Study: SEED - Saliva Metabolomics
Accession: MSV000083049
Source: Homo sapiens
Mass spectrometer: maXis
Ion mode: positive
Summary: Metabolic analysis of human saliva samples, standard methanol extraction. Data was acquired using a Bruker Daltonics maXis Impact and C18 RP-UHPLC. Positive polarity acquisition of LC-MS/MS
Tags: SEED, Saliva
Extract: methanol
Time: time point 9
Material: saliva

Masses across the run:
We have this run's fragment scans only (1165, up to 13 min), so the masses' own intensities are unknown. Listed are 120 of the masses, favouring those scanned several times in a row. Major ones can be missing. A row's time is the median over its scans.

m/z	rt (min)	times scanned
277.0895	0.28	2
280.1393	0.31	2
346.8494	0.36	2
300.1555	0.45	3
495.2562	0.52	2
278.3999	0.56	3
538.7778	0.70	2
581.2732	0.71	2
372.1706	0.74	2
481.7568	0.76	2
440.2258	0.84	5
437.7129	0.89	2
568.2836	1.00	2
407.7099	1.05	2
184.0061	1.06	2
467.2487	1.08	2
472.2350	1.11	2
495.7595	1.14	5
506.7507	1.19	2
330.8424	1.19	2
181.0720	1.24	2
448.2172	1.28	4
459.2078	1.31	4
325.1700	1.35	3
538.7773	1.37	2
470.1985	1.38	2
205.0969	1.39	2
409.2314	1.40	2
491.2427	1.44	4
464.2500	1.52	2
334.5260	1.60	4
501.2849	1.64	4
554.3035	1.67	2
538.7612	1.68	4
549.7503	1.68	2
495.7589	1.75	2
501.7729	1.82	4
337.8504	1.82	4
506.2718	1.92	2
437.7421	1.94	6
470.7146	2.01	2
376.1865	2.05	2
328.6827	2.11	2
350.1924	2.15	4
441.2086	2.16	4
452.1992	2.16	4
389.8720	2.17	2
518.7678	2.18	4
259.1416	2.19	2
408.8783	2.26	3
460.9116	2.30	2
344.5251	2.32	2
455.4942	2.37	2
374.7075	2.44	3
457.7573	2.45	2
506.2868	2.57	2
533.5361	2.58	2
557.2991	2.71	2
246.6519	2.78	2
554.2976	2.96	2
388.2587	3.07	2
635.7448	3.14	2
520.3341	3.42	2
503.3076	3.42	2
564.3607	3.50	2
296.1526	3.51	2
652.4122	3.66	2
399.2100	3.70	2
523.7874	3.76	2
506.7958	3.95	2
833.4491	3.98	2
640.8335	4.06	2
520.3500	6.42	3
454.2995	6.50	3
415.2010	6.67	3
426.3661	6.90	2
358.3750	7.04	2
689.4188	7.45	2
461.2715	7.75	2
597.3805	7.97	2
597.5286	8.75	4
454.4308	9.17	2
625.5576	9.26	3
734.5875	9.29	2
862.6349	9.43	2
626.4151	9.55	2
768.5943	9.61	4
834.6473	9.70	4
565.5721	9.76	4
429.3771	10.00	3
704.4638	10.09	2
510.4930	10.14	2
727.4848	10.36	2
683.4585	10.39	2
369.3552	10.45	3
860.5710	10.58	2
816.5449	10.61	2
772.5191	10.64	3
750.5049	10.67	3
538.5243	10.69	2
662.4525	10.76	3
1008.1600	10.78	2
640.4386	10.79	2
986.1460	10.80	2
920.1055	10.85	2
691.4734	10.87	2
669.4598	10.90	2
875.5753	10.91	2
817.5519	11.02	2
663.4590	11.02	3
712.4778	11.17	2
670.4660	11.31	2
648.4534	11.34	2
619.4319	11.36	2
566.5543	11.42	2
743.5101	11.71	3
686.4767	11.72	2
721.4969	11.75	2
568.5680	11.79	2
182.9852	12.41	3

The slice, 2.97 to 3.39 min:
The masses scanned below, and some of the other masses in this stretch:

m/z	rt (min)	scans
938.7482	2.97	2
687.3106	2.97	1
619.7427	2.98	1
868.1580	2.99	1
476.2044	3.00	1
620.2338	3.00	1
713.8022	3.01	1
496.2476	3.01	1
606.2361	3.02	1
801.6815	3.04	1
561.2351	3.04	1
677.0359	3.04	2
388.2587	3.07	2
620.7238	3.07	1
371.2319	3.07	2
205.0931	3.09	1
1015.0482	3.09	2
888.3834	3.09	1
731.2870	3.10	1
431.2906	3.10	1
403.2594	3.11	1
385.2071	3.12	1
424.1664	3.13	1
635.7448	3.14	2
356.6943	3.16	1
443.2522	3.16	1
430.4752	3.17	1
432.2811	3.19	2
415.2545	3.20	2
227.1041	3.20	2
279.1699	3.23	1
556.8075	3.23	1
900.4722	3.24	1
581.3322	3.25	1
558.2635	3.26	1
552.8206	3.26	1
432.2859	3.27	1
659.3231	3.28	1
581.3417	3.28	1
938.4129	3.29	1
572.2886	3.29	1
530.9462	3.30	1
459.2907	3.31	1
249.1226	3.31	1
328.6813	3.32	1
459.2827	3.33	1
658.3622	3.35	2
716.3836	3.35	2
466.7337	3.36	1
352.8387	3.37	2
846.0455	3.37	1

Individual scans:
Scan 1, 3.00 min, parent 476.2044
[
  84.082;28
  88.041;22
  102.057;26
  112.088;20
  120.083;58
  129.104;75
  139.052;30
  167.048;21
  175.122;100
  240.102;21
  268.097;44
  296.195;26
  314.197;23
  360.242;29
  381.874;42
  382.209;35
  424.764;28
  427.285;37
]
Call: Fragments with one fitting formula: 129.104 C6H13N2O+, 102.057 C4H8NO2+, 88.041 C3H6NO2+, 84.082 C5H10N+. Formula: undetermined. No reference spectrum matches.

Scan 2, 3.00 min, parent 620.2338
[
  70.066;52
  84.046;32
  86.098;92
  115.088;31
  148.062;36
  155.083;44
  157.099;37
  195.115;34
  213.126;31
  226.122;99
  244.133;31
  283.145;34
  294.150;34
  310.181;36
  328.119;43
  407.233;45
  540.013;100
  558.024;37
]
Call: Fragments with one fitting formula: 115.088 C5H11N2O+, 86.098 C5H12N+, 84.046 C4H6NO+, 70.066 C4H8N+. Formula: undetermined. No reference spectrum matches.

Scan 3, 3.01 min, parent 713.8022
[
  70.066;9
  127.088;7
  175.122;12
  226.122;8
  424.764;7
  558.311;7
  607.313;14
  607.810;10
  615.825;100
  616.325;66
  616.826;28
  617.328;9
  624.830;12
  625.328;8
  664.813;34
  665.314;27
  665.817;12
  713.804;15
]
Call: Mass differences fit H3PO4 to 615.825. Fragments with one fitting formula: 70.066 C4H8N+. Formula: undetermined. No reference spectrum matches.

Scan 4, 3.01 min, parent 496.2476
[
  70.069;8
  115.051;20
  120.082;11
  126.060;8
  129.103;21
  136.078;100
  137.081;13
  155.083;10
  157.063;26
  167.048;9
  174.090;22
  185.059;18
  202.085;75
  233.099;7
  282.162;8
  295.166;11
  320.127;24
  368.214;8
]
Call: Likely formula C22H33N5O8 ([M+H]+, ion C22H34N5O8+). This scan alone may not settle the call. Estimated probability 0.78.
Assigned peaks: 115.051 = C4H7N2O2+ | 120.082 = C8H10N+ | 129.103 = C6H13N2O+ | 155.083 = C7H11N2O2+ | 185.059 = C12H9O2+ | 233.099 = C17H13O+ | 282.162 = C17H20N3O+ | 295.166 = C15H23N2O4+

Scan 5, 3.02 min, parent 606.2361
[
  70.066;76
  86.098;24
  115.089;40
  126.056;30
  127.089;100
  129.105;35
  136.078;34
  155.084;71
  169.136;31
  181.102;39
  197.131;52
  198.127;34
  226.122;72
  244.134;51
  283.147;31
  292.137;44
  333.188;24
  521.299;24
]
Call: Fragments with one fitting formula: 86.098 C5H12N+, 70.066 C4H8N+. Formula: undetermined. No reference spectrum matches.

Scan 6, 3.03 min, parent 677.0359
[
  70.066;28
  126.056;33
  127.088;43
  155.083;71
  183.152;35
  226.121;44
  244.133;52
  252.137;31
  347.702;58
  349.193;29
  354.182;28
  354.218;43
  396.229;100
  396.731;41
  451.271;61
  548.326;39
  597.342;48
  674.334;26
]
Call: Fragments with one fitting formula: 70.066 C4H8N+. Formula: undetermined. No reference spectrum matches.

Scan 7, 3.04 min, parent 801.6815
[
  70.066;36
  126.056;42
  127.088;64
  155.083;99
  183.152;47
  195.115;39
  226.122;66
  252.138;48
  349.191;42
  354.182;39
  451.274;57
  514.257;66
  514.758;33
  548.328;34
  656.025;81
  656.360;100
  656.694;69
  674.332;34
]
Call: Fragments with one fitting formula: 70.066 C4H8N+. Formula: undetermined. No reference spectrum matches.

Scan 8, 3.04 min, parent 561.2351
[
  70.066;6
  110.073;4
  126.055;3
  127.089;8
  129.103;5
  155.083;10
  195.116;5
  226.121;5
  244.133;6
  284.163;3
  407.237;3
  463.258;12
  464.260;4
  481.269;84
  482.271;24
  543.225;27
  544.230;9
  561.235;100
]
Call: Mass differences fit H2O to 543.225, H3PO4 to 463.258. Fragments with one fitting formula: 70.066 C4H8N+. Candidate ion formulas, none certain: C23H38N4O10P+, score 0.16. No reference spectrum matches.

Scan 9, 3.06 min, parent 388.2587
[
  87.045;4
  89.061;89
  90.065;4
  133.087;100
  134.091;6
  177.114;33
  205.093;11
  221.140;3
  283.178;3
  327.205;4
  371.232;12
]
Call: Octaethylene glycol, OCCOCCOCCOCCOCCOCCOCCOCCO; C16H34O9, [M+NH4]+. No standard was run. Estimated probability 0.93.
Possible structures for C16H34O9 [M+NH4]+ (probability): 0.93 Octaethylene glycol, OCCOCCOCCOCCOCCOCCOCCOCCO | 0.07 not listed
Assigned peaks: 89.061 = C4H9O2+ | 133.087 = C6H13O3+ | 177.114 = C8H17O4+ | 327.205 = C14H31O8+ | 371.232 = C16H35O9+

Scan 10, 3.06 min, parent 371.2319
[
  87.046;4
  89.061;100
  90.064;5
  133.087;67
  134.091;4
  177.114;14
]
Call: Elutes with scan 9, and together they fit one molecule, C16H34O9, as [M+NH4]+ there and [M+H]+ here. Octaethylene glycol, OCCOCCOCCOCCOCCOCCOCCOCCO; C16H34O9, [M+H]+. No standard was run. Estimated probability 0.92. Likely class: Organooxygen compounds.
Possible structures for C16H34O9 [M+H]+ (probability): 0.92 Octaethylene glycol, OCCOCCOCCOCCOCCOCCOCCOCCO | 0.08 not listed
Assigned peaks: 87.046 = C4H7O2+ | 89.061 = C4H9O2+ | 133.087 = C6H13O3+ | 177.114 = C8H17O4+

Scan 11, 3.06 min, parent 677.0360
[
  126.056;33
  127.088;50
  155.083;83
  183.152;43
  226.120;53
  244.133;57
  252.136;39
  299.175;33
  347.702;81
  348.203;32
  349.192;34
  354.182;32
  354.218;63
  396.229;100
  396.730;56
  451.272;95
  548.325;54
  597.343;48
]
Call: Formula: undetermined. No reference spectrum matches.

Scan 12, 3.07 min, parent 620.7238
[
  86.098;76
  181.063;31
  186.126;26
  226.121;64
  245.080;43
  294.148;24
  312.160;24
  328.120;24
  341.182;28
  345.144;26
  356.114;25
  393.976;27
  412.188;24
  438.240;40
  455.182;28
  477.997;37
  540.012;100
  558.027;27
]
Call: Likely inorganic or metal-containing ion. This scan alone may not settle the call. Estimated probability 0.76.

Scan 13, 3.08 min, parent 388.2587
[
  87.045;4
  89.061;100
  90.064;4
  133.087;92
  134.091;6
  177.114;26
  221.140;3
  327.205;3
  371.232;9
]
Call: Octaethylene glycol, OCCOCCOCCOCCOCCOCCOCCOCCO; C16H34O9, [M+NH4]+. No standard was run. Estimated probability 0.93.
Possible structures for C16H34O9 [M+NH4]+ (probability): 0.93 Octaethylene glycol, OCCOCCOCCOCCOCCOCCOCCOCCO | 0.07 not listed
Assigned peaks: 89.061 = C4H9O2+ | 133.087 = C6H13O3+ | 177.114 = C8H17O4+ | 371.232 = C16H35O9+

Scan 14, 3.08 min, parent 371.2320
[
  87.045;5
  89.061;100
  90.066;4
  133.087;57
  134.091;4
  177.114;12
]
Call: Comes out with scan 9, and together they fit one molecule, C16H34O9, as [M+NH4]+ there and [M+H]+ here. Octaethylene glycol, OCCOCCOCCOCCOCCOCCOCCOCCO; C16H34O9, [M+H]+. No standard was run. Estimated probability 0.92.
Possible structures for C16H34O9 [M+H]+ (probability): 0.92 Octaethylene glycol, OCCOCCOCCOCCOCCOCCOCCOCCO | 0.08 not listed
Assigned peaks: 87.045 = C4H7O2+ | 89.061 = C4H9O2+ | 133.087 = C6H13O3+ | 177.114 = C8H17O4+

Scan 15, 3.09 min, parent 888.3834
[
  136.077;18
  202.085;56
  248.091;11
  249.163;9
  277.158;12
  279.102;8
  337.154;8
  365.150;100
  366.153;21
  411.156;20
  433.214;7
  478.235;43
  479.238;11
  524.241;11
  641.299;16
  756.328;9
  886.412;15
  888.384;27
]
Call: Likely formula C39H53N9O15 ([M+H]+, ion C39H54N9O15+). Estimated probability 0.83.
Possible structures for C39H53N9O15 [M+H]+ (probability): 0.15 CC(C)CC(NC(=O)C(Cc1ccc(O)cc1)NC(=O)C(CC(N)=O)NC(=O)C(N)CO)C(=O)NC(Cc1ccc(O)cc1)C(=O)NC(CC(=O)O)C(=O)NC(CC(N)=O)C(=O)O (in silico) | 0.85 not listed
Assigned peaks: 136.077 = C8H10NO+ | 888.384 = C39H54N9O15+ precursor

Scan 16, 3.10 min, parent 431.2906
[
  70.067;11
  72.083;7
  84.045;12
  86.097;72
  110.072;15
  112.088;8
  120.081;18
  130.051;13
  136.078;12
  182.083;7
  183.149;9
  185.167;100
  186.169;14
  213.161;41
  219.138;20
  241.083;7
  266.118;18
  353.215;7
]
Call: Likely formula C20H38N4O6 ([M+H]+, ion C20H39N4O6+). This scan alone may not settle the call. Estimated probability 0.74.
Assigned peaks: 70.067 = C4H8N+ | 72.083 = C4H10N+ | 84.045 = C4H6NO+ | 86.097 = C5H12N+ | 110.072 = C5H8N3+ | 112.088 = C5H10N3+ | 120.081 = C8H10N+ | 130.051 = C5H8NO3+ | 182.083 = C9H12NO3+ | 183.149 = C10H19N2O+ | 185.167 = C10H21N2O+ | 213.161 = C11H21N2O2+ | 219.138 = C14H19O2+ | 353.215 = C17H29N4O4+

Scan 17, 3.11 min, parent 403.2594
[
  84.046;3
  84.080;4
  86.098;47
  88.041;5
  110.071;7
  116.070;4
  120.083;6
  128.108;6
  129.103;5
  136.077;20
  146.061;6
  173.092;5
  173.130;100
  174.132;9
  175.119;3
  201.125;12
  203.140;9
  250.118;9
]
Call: Fragments with one fitting formula: 86.098 C5H12N+. Candidate ion formulas, none certain: C23H35N2O4+, score 0.20. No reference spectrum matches.

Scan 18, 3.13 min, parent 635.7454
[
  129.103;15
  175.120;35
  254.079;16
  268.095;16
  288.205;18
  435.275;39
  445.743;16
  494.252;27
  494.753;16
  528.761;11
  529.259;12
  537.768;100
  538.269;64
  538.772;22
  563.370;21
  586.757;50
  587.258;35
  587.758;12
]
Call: Mass differences fit H3PO4 to 537.768. Formula: undetermined. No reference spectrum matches.

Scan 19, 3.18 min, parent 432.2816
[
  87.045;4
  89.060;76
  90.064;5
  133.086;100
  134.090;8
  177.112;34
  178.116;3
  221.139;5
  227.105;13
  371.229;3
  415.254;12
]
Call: Likely Nonaethylene glycol, OCCOCCOCCOCCOCCOCCOCCOCCOCCO (C18H38O10, [M+NH4]+). Estimated probability 0.87.
Possible structures for C18H38O10 [M+NH4]+ (probability): 0.87 Nonaethylene glycol, OCCOCCOCCOCCOCCOCCOCCOCCOCCO | 0.13 not listed
Assigned peaks: 87.045 = C4H7O2+ | 89.060 = C4H9O2+ | 133.086 = C6H13O3+ | 177.112 = C8H17O4+ | 221.139 = C10H21O5+ | 227.105 = C15H15O2+ | 415.254 = C18H39O10+

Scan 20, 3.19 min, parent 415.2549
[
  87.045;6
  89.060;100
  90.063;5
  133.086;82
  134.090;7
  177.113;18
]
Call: Elutes with scan 19, and the two masses fit one molecule, C18H38O10, as [M+NH4]+ there and [M+H]+ here. [M+H]+ of C18H38O10. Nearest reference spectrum Nonaethylene glycol, OCCOCCOCCOCCOCCOCCOCCOCCOCCO; the fit is partial, so an isomer is as likely.
Assigned peaks: 87.045 = C4H7O2+ | 89.060 = C4H9O2+ | 133.086 = C6H13O3+ | 177.113 = C8H17O4+

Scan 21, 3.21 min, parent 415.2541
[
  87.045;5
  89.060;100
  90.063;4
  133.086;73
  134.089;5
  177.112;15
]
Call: Elutes with scan 19, and the two masses fit one molecule, C18H38O10, as [M+NH4]+ there and [M+H]+ here. [M+H]+ of C18H38O10. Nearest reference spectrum Nonaethylene glycol, O(CCOCCO)CCOCCOCCOCCOCCOCCOCCO; the fit is partial, so an isomer is as likely.
Assigned peaks: 87.045 = C4H7O2+ | 89.060 = C4H9O2+ | 133.086 = C6H13O3+ | 177.112 = C8H17O4+

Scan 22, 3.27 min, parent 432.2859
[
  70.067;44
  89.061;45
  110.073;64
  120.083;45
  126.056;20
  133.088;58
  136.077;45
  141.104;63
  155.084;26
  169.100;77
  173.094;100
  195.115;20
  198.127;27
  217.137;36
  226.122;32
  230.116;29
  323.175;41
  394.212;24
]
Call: Ion formula probably C18H42NO10+. This scan alone may not settle the call. Estimated probability 0.71.
Assigned peaks: 89.061 = C4H9O2+ | 133.088 = C6H13O3+ | 155.084 = C12H11+ | 169.100 = C13H13+ | 173.094 = C12H13O+ | 195.115 = C15H15+ | 198.127 = C14H16N+ | 226.122 = C15H16NO+

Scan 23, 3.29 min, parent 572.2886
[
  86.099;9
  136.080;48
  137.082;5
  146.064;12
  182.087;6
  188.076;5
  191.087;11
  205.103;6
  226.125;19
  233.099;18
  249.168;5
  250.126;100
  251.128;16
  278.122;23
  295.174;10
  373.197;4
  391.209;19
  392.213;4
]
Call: Candidate ion formulas, none certain: C28H46NO9S+, score 0.18. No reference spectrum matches.

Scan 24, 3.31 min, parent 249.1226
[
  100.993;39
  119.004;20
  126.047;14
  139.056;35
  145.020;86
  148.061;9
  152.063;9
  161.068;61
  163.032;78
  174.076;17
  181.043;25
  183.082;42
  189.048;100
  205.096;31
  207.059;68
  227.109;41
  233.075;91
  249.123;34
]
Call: Probably not a sample metabolite as such: calcium adduct ion, CaC10H24NOCl+. Estimated probability 0.53.

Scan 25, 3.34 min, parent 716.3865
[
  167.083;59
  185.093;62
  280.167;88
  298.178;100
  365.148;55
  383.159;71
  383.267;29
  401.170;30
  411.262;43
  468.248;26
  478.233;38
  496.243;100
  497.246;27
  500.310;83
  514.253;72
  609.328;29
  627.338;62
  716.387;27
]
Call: Likely formula C31H53N7O12 ([M+H]+, ion C31H54N7O12+). Estimated probability 0.82.
Assigned peaks: 167.083 = C8H11N2O2+ | 185.093 = C8H13N2O3+ | 627.338 = C28H47N6O10+ | 716.387 = C31H54N7O12+ precursor

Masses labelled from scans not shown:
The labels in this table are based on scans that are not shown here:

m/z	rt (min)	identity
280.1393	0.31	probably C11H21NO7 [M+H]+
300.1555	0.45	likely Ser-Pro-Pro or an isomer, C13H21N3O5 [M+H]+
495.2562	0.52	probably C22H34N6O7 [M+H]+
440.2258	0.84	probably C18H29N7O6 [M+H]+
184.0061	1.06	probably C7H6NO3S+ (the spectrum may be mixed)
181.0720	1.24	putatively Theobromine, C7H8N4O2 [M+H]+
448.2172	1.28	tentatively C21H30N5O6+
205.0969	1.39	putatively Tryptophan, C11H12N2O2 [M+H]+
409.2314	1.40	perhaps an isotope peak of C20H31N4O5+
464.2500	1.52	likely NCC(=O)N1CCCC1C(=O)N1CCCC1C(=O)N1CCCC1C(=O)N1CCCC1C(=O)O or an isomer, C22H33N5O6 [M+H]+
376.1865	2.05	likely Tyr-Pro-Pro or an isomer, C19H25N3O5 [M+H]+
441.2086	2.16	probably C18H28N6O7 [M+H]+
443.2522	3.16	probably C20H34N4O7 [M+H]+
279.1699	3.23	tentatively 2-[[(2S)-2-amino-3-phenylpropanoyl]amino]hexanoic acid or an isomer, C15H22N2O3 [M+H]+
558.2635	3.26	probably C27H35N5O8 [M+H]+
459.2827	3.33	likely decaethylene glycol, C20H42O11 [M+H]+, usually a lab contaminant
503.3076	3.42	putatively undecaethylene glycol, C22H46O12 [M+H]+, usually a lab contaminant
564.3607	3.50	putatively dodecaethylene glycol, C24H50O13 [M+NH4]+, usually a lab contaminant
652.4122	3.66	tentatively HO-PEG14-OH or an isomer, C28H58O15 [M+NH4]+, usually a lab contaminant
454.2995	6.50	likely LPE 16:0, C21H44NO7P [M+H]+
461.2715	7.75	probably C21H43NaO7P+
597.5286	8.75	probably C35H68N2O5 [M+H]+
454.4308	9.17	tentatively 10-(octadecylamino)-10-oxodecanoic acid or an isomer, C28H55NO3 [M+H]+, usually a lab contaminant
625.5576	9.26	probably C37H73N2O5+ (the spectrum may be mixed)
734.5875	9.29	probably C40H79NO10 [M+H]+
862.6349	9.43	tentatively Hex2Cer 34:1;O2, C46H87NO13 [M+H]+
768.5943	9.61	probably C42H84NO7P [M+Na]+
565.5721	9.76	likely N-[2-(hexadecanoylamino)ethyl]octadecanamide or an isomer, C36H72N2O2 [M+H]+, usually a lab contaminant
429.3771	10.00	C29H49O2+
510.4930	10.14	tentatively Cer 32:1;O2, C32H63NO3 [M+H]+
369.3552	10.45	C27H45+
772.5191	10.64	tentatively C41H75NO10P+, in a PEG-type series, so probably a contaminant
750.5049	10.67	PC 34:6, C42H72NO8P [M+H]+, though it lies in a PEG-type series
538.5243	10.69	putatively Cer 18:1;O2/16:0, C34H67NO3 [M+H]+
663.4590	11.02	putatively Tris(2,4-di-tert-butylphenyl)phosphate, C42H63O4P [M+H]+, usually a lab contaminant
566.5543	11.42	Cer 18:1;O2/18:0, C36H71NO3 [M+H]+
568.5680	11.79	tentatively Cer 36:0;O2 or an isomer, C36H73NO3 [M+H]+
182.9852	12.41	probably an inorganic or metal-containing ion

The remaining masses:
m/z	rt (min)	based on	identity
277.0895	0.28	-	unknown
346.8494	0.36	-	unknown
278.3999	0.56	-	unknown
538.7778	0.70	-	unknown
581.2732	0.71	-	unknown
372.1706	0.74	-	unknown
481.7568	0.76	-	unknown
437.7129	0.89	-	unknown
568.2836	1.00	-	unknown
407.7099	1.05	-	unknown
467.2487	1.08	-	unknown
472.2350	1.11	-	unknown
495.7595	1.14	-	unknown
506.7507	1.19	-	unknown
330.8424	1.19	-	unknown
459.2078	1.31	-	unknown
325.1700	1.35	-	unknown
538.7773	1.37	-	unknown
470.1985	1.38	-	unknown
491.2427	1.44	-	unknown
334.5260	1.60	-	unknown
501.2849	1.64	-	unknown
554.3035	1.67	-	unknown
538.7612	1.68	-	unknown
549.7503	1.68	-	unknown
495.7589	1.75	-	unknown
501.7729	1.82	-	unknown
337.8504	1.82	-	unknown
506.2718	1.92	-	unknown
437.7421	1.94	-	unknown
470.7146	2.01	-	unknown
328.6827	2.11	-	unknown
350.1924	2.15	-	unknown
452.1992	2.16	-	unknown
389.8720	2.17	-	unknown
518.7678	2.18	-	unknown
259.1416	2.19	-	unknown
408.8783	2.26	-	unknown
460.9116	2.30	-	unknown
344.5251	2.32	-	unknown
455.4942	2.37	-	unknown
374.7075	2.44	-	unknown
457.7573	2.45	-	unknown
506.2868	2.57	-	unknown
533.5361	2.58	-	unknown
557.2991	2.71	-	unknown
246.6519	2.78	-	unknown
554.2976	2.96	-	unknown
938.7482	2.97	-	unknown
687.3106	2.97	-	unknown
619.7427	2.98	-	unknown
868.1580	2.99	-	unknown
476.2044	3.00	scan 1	unknown
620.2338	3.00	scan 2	unknown
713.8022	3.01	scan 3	unknown
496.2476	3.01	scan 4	probably C22H33N5O8 [M+H]+
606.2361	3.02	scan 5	unknown
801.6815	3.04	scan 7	unknown
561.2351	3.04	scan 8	unknown
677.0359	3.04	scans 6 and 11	unknown
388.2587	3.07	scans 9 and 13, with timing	probably [M+NH4]+ of the molecule that gives 371.2319 (Octaethylene glycol), usually a lab contaminant
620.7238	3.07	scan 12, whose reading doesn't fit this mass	unknown
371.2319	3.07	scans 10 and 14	Octaethylene glycol, C16H34O9 [M+H]+, usually a lab contaminant
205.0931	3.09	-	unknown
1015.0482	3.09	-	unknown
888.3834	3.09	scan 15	probably C39H53N9O15 [M+H]+
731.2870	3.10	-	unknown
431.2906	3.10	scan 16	probably C20H38N4O6 [M+H]+
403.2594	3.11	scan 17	unknown
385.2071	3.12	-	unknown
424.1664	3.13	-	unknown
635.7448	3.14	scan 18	unknown
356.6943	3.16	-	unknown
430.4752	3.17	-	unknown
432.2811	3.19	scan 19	likely Nonaethylene glycol, C18H38O10 [M+NH4]+, usually a lab contaminant
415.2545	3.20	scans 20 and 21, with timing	probably [M+H]+ of the molecule that gives 432.2811 (likely Nonaethylene glycol), usually a lab contaminant
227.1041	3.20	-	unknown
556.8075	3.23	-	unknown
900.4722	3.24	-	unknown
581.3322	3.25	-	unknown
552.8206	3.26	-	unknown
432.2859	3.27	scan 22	tentatively C18H42NO10+
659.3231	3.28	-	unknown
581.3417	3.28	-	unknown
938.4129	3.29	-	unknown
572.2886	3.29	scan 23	unknown
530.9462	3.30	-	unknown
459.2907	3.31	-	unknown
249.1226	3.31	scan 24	probably a calcium adduct ion
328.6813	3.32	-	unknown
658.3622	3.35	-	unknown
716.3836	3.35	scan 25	probably C31H53N7O12 [M+H]+
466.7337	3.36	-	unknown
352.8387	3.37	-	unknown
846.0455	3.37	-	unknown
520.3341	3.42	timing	probably [M+NH4]+ of the molecule that gives 503.3076 (putatively undecaethylene glycol), usually a lab contaminant
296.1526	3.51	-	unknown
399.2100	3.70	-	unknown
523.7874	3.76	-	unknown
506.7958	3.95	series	probably an ethoxylated polymer, one of a series 44.026 Da apart in neutral mass
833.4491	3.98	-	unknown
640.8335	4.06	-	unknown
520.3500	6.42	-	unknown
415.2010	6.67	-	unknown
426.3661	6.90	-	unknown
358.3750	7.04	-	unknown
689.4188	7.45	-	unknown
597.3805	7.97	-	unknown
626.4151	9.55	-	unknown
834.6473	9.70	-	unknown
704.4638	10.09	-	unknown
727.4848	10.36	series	probably an ethoxylated polymer, one of a series 44.026 Da apart in neutral mass
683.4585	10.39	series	probably an ethoxylated polymer, one of a series 44.026 Da apart in neutral mass
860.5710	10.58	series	probably an ethoxylated polymer, one of a series 44.026 Da apart in neutral mass
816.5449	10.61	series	probably an ethoxylated polymer, one of a series 44.026 Da apart in neutral mass
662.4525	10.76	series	probably an ethoxylated polymer, one of a series 44.026 Da apart in neutral mass
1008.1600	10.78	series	probably an ethoxylated polymer, one of a series 44.026 Da apart in neutral mass
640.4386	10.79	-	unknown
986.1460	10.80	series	probably an ethoxylated polymer, one of a series 44.026 Da apart in neutral mass
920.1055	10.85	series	probably an ethoxylated polymer, one of a series 44.026 Da apart in neutral mass
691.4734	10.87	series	probably an ethoxylated polymer, one of a series 44.026 Da apart in neutral mass
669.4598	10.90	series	probably an ethoxylated polymer, one of a series 44.026 Da apart in neutral mass
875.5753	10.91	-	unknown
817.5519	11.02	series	probably an ethoxylated polymer, one of a series 44.026 Da apart in neutral mass
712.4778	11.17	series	probably an ethoxylated polymer, one of a series 44.026 Da apart in neutral mass
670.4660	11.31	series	probably an ethoxylated polymer, one of a series 44.026 Da apart in neutral mass
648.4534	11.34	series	probably an ethoxylated polymer, one of a series 44.026 Da apart in neutral mass
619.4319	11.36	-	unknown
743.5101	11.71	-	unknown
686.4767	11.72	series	probably an ethoxylated polymer, one of a series 44.026 Da apart in neutral mass
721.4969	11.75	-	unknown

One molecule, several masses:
- At 3.07 min, 2 masses probably come from one molecule, Octaethylene glycol (C16H34O9), usually a lab contaminant: 371.2319 [M+H]+ and 388.2587 [M+NH4]+.
- At 3.19 min, 2 masses probably come from one molecule, likely Nonaethylene glycol (C18H38O10), usually a lab contaminant: 432.2811 [M+NH4]+ and 415.2545 [M+H]+.
- At 3.42 min, 2 masses probably come from one molecule, putatively undecaethylene glycol (C22H46O12), usually a lab contaminant: 503.3076 [M+H]+ and 520.3341 [M+NH4]+.